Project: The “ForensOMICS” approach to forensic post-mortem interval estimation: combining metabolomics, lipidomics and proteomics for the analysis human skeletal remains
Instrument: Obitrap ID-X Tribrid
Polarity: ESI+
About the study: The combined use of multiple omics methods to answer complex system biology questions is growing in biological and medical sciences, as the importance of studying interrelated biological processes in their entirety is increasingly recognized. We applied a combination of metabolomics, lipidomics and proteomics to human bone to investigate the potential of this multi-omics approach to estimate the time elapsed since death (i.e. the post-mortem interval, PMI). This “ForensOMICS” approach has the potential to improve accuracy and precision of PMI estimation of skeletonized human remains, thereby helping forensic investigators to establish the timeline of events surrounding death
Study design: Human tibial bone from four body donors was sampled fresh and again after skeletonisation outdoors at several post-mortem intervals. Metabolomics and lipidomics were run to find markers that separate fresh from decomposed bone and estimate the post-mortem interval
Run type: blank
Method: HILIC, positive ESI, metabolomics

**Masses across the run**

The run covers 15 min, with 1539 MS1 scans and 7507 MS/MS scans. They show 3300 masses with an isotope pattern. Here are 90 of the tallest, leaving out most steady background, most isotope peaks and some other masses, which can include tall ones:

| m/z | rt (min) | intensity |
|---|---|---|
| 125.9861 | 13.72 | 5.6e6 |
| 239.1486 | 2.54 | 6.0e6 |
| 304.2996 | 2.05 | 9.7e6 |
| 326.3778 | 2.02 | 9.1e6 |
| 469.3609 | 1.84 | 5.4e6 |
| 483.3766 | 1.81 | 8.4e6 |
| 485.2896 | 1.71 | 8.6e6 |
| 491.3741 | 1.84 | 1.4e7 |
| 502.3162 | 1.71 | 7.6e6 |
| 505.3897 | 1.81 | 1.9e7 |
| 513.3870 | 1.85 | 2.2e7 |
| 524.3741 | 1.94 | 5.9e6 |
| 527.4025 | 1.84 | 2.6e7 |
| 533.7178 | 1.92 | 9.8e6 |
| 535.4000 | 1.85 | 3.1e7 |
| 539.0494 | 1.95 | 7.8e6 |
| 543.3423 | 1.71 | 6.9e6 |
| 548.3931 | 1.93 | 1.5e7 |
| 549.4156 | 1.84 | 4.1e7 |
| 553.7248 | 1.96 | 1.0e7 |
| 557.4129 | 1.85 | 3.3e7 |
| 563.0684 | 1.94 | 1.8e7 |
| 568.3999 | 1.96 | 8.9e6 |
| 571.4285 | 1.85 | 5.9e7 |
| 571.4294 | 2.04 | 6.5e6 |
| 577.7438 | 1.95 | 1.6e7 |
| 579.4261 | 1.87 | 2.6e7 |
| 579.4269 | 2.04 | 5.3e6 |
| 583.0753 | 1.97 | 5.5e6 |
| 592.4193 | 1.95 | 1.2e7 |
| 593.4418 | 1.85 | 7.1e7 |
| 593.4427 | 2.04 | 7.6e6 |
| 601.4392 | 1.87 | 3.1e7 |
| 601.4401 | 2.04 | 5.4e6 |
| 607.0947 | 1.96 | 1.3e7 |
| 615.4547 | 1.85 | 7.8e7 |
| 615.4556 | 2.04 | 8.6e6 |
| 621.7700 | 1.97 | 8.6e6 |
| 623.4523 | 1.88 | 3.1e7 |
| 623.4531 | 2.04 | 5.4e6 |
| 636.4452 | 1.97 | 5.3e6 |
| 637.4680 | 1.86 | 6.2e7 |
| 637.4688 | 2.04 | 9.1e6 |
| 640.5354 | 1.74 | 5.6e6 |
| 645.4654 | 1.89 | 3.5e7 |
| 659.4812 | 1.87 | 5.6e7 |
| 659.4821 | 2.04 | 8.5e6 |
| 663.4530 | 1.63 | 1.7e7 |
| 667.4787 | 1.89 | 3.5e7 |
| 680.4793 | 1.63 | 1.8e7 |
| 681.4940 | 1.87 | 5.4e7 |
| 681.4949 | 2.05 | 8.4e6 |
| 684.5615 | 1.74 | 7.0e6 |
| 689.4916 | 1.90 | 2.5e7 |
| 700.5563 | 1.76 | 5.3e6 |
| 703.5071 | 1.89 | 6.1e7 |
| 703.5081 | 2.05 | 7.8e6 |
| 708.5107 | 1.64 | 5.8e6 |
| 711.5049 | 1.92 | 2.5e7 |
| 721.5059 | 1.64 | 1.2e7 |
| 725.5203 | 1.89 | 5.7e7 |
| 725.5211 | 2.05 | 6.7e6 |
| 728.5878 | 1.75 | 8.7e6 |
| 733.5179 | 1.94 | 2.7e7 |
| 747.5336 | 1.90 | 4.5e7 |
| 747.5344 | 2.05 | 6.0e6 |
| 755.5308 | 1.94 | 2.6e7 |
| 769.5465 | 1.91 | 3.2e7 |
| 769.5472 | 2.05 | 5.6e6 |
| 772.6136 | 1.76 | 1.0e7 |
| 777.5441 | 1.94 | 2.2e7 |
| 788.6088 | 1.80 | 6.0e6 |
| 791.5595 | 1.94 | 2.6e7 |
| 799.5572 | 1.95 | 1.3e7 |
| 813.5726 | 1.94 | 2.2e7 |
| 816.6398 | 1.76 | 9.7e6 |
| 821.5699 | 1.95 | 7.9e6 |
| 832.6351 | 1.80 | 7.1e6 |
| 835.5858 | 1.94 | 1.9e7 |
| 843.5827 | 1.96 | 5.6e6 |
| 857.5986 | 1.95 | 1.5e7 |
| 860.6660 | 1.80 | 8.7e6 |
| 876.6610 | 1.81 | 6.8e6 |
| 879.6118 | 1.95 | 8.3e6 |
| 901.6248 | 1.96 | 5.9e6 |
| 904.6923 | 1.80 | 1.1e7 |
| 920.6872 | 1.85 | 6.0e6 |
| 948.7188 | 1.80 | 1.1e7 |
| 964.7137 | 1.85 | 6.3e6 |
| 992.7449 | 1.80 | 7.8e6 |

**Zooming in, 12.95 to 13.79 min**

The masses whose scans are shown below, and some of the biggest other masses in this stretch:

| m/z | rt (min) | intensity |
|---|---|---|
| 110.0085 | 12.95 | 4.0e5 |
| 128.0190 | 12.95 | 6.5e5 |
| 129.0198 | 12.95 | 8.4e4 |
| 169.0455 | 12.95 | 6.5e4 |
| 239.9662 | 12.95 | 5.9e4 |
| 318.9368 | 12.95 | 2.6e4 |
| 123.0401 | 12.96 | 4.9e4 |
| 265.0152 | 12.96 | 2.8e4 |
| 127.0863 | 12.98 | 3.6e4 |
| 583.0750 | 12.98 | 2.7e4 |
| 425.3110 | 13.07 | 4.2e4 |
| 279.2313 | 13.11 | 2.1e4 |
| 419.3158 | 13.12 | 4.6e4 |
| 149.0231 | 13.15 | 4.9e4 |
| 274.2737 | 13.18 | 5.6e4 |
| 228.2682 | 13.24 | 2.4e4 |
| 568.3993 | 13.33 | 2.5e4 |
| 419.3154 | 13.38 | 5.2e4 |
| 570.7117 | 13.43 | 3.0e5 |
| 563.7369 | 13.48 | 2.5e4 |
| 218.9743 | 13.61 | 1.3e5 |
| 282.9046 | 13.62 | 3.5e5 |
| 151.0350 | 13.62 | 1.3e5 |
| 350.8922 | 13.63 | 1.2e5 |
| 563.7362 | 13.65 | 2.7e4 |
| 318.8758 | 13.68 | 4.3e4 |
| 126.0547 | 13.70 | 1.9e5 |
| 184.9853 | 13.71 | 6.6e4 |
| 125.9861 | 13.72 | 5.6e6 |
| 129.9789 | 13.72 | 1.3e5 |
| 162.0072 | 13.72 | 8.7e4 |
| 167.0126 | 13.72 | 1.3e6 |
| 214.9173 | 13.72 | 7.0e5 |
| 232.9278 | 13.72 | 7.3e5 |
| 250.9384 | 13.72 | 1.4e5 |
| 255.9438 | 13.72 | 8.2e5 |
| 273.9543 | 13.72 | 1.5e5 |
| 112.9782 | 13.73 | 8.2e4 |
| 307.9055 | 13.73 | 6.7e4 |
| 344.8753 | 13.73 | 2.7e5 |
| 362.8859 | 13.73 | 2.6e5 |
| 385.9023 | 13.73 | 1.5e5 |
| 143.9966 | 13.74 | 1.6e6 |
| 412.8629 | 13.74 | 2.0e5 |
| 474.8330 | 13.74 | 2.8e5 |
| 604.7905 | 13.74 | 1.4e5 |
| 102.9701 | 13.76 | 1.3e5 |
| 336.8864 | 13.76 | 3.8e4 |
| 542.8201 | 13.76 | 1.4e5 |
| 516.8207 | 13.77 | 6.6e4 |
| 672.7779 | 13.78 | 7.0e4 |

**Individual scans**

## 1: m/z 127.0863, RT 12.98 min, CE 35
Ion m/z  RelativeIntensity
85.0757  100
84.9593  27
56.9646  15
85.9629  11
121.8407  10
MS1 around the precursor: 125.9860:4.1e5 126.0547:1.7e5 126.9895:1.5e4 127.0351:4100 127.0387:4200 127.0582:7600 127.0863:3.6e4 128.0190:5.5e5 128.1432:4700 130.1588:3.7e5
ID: Composition C6H11N2O+; not identified further. Confidence 0.99.
Annotated peaks: 85.0757 C4H9N2+ (C2H2O lost)

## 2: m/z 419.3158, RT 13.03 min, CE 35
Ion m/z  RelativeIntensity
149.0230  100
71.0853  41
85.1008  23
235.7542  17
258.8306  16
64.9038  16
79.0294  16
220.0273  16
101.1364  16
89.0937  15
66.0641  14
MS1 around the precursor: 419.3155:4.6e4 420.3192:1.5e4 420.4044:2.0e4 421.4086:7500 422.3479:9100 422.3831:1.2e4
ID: Composition C26H43O4+; not identified further. Confidence 1.00.
Annotated peaks: 149.0230 C8H5O3+ | 85.1008 C6H13+ | 71.0853 C5H11+
Possible structures for C26H42O4 [M+H]+ (probability): Diisononyl phthalate, CC(C)CCCCCCOC(=O)c1ccccc1C(=O)OCCCCCCC(C)C, p=0.26 | Octyl decyl phthalate, CCCCCCCCCCOC(=O)c1ccccc1C(=O)OCCCCCCCC, p=0.05 | Maxacalcitol, C=C1C(=CC=C2CCCC3(C)C2CCC3C(C)OCCC(C)(C)O)CC(O)CC1O, p=0.03 | none of these, p=0.66

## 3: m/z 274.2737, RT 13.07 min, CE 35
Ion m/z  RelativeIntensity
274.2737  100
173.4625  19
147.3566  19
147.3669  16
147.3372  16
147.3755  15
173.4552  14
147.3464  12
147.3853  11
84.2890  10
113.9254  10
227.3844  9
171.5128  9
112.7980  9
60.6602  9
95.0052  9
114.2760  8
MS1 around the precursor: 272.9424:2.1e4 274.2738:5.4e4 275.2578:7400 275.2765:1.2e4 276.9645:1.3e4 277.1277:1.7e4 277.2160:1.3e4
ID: Tentative composition C16H36NO2+. This scan alone may not settle the call. Some main peaks are unassigned, so the spectrum may be mixed.

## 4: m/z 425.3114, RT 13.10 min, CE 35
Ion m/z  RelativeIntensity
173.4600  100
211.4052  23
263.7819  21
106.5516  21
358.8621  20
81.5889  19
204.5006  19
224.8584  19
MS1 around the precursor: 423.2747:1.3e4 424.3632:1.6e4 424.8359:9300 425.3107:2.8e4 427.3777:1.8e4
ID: Tentative composition C21H45O8+. This scan alone may not settle the call. Some main peaks are unassigned, so the spectrum may be mixed.

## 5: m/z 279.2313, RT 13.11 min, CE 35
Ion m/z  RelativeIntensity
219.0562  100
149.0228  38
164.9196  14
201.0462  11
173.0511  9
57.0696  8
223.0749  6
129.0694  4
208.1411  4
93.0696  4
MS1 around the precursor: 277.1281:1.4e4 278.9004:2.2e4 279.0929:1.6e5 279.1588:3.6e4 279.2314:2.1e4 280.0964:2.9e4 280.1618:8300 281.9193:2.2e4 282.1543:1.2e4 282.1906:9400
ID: Tentative composition C18H31O2+. This ion alone may not settle the call. Some main peaks are unassigned, so the spectrum may be mixed. The spectrum may be mixed.

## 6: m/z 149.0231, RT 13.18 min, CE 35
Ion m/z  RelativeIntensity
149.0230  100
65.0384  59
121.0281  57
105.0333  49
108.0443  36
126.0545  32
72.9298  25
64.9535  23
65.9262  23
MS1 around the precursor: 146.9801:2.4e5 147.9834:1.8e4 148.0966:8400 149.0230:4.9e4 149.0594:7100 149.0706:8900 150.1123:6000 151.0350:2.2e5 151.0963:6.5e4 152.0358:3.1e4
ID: Composition C8H5O3+; not identified further. Confidence 1.00.
Annotated peaks: 149.0230 C8H5O3+ (precursor) | 121.0281 C7H5O2+ (CO lost) | 105.0333 C7H5O+ (CO2 lost) | 65.0384 C5H5+ (C3O3 lost)

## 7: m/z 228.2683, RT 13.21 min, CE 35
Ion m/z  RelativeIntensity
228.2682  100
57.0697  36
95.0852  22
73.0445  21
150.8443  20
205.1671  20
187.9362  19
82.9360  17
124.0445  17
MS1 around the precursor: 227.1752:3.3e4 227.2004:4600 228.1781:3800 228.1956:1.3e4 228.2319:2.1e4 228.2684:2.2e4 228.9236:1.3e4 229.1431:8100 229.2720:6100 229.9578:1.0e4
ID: Tentative composition C15H34N+. The spectrum may be mixed.

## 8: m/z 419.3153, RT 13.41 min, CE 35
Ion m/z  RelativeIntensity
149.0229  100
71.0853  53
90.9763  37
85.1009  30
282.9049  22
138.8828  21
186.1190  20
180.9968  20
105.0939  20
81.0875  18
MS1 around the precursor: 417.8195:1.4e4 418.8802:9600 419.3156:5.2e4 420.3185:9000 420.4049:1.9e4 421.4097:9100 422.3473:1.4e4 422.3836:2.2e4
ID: Composition C26H43O4+; not identified further. Confidence 1.00. Class: Benzene and substituted derivatives.
Annotated peaks: 149.0229 C8H5O3+ | 85.1009 C6H13+ | 71.0853 C5H11+
Possible structures for C26H42O4 [M+H]+ (probability): Diisononyl phthalate, CC(C)CCCCCCOC(=O)c1ccccc1C(=O)OCCCCCCC(C)C, p=0.26 | Octyl decyl phthalate, CCCCCCCCCCOC(=O)c1ccccc1C(=O)OCCCCCCCC, p=0.05 | none of these, p=0.69

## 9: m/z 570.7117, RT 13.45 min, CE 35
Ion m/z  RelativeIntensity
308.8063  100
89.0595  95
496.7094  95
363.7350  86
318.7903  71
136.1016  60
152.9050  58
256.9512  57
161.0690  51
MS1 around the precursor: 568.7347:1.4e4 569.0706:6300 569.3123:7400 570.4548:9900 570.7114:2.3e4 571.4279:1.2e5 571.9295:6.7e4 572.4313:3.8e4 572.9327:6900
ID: Reads as inorganic or metal-containing ion. Confidence 0.65.

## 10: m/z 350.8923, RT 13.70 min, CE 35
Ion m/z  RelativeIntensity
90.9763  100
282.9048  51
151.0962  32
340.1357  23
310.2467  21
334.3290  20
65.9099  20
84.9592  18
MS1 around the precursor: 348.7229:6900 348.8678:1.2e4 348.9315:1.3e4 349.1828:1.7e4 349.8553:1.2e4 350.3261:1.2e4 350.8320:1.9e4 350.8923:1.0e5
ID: Reads as inorganic or metal-containing ion. Confidence 0.80.

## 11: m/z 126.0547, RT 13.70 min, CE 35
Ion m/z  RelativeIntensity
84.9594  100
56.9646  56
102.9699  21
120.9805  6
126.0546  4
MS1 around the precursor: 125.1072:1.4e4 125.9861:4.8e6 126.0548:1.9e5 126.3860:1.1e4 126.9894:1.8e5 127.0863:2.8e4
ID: Composition C6H8NO2+; not identified further. Some main peaks are unassigned, so the spectrum may be mixed. The spectrum may be mixed.

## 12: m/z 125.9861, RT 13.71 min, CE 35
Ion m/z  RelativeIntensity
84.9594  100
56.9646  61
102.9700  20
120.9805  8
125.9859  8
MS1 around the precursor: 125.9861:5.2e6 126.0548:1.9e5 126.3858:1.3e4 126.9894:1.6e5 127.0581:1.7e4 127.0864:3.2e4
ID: Reads as inorganic or metal-containing ion. Confidence 0.80.

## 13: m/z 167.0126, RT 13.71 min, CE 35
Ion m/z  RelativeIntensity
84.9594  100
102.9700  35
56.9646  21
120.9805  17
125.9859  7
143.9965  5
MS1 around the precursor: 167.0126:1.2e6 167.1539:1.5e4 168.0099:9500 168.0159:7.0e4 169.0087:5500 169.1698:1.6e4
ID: Reads as inorganic or metal-containing ion. Confidence 0.80.

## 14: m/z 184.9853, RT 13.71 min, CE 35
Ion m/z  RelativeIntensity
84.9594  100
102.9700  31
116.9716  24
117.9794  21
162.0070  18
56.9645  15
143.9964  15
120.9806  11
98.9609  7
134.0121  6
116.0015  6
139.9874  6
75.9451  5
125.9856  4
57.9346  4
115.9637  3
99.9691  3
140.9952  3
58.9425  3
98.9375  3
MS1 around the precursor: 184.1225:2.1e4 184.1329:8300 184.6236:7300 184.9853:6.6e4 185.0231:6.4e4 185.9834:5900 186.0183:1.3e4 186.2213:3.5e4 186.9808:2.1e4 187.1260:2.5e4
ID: Reads as inorganic or metal-containing ion. Confidence 0.80. The spectrum may be mixed.

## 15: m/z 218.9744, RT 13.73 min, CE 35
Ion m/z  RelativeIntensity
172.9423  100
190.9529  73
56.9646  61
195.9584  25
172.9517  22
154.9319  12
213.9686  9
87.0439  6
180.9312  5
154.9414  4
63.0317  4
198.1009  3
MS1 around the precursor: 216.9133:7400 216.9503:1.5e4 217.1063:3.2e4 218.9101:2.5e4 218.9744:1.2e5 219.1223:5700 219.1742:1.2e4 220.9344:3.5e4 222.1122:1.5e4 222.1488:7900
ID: Reads as inorganic or metal-containing ion. Confidence 0.80.

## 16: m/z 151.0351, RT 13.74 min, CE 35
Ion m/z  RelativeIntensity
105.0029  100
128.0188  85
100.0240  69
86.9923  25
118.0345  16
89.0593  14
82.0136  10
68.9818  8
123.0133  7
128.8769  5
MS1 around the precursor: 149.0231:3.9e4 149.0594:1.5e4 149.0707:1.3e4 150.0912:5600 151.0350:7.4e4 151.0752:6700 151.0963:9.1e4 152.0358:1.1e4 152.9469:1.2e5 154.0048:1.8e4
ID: Probably not a sample metabolite as such: magnesium adduct ion, MgC5H7N2O2+. Confidence 0.59. The spectrum may be mixed.

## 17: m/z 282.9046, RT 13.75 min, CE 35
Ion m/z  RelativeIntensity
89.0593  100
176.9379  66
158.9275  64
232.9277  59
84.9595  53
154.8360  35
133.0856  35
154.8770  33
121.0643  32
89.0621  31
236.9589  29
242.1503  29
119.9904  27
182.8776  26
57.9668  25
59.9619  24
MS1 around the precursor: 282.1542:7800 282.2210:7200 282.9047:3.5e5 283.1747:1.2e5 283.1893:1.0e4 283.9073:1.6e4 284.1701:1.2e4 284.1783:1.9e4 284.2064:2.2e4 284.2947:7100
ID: Reads as inorganic or metal-containing ion. Confidence 0.80.

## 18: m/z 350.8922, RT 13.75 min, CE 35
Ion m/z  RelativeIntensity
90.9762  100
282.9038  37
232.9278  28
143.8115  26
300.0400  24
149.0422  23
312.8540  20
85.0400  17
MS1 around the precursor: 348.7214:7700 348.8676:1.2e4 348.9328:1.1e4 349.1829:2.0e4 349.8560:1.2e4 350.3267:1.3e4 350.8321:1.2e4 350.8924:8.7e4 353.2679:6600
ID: Reads as inorganic or metal-containing ion. Confidence 0.65.

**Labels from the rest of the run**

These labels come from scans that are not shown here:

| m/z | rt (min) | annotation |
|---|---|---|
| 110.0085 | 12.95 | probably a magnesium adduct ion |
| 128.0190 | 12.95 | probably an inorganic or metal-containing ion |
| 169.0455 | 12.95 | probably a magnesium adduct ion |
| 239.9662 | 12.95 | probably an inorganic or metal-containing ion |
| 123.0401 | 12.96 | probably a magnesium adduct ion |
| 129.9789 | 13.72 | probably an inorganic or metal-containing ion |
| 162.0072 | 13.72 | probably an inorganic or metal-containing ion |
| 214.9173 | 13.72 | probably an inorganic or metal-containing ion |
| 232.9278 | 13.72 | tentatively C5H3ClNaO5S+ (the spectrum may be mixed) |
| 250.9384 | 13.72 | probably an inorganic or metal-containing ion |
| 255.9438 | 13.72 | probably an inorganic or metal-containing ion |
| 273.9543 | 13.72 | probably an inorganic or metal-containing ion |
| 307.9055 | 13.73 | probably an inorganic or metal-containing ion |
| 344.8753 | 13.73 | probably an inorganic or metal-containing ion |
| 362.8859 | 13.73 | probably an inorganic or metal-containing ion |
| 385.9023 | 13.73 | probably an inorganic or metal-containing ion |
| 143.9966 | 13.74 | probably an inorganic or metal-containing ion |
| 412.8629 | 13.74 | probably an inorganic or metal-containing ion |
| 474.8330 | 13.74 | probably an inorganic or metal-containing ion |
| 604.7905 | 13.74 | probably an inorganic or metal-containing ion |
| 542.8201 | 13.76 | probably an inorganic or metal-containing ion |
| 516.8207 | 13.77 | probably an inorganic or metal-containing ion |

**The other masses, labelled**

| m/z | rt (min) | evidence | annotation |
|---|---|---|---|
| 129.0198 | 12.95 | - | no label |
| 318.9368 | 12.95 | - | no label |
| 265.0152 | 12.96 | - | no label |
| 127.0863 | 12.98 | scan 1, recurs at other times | C6H11N2O+ (perhaps background, or a peak's tail) |
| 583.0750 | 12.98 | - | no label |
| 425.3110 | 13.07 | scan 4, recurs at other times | tentatively C21H45O8+ (the spectrum may be mixed) (perhaps background, or a peak's tail) |
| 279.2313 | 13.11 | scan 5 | tentatively C18H31O2+ (the spectrum may be mixed) |
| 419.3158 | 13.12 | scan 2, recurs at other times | C26H43O4+ (perhaps background, or a peak's tail) |
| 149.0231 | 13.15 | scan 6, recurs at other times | C8H5O3+ (perhaps background, or a peak's tail) |
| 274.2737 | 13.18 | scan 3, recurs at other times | tentatively C16H36NO2+ (the spectrum may be mixed) (perhaps background, or a peak's tail) |
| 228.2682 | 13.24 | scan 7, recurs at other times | tentatively C15H34N+ (the spectrum may be mixed) (perhaps background, or a peak's tail) |
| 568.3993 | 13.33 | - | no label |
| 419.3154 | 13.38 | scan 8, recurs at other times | C26H43O4+ (perhaps background, or a peak's tail) |
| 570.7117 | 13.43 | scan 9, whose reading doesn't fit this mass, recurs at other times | no label (perhaps background, or a peak's tail) |
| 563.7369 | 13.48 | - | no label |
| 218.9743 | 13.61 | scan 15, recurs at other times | probably an inorganic or metal-containing ion (perhaps background, or a peak's tail) |
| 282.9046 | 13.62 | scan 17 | probably an inorganic or metal-containing ion |
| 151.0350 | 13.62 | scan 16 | probably a magnesium adduct ion |
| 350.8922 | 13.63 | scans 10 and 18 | probably an inorganic or metal-containing ion |
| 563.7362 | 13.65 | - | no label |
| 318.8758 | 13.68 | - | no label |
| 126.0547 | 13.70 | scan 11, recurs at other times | probably C6H8NO2+ (the spectrum may be mixed) (perhaps background, or a peak's tail) |
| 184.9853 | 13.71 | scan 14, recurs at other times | probably an inorganic or metal-containing ion (perhaps background, or a peak's tail) |
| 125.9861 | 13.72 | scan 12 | probably an inorganic or metal-containing ion |
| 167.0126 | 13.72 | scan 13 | probably an inorganic or metal-containing ion |
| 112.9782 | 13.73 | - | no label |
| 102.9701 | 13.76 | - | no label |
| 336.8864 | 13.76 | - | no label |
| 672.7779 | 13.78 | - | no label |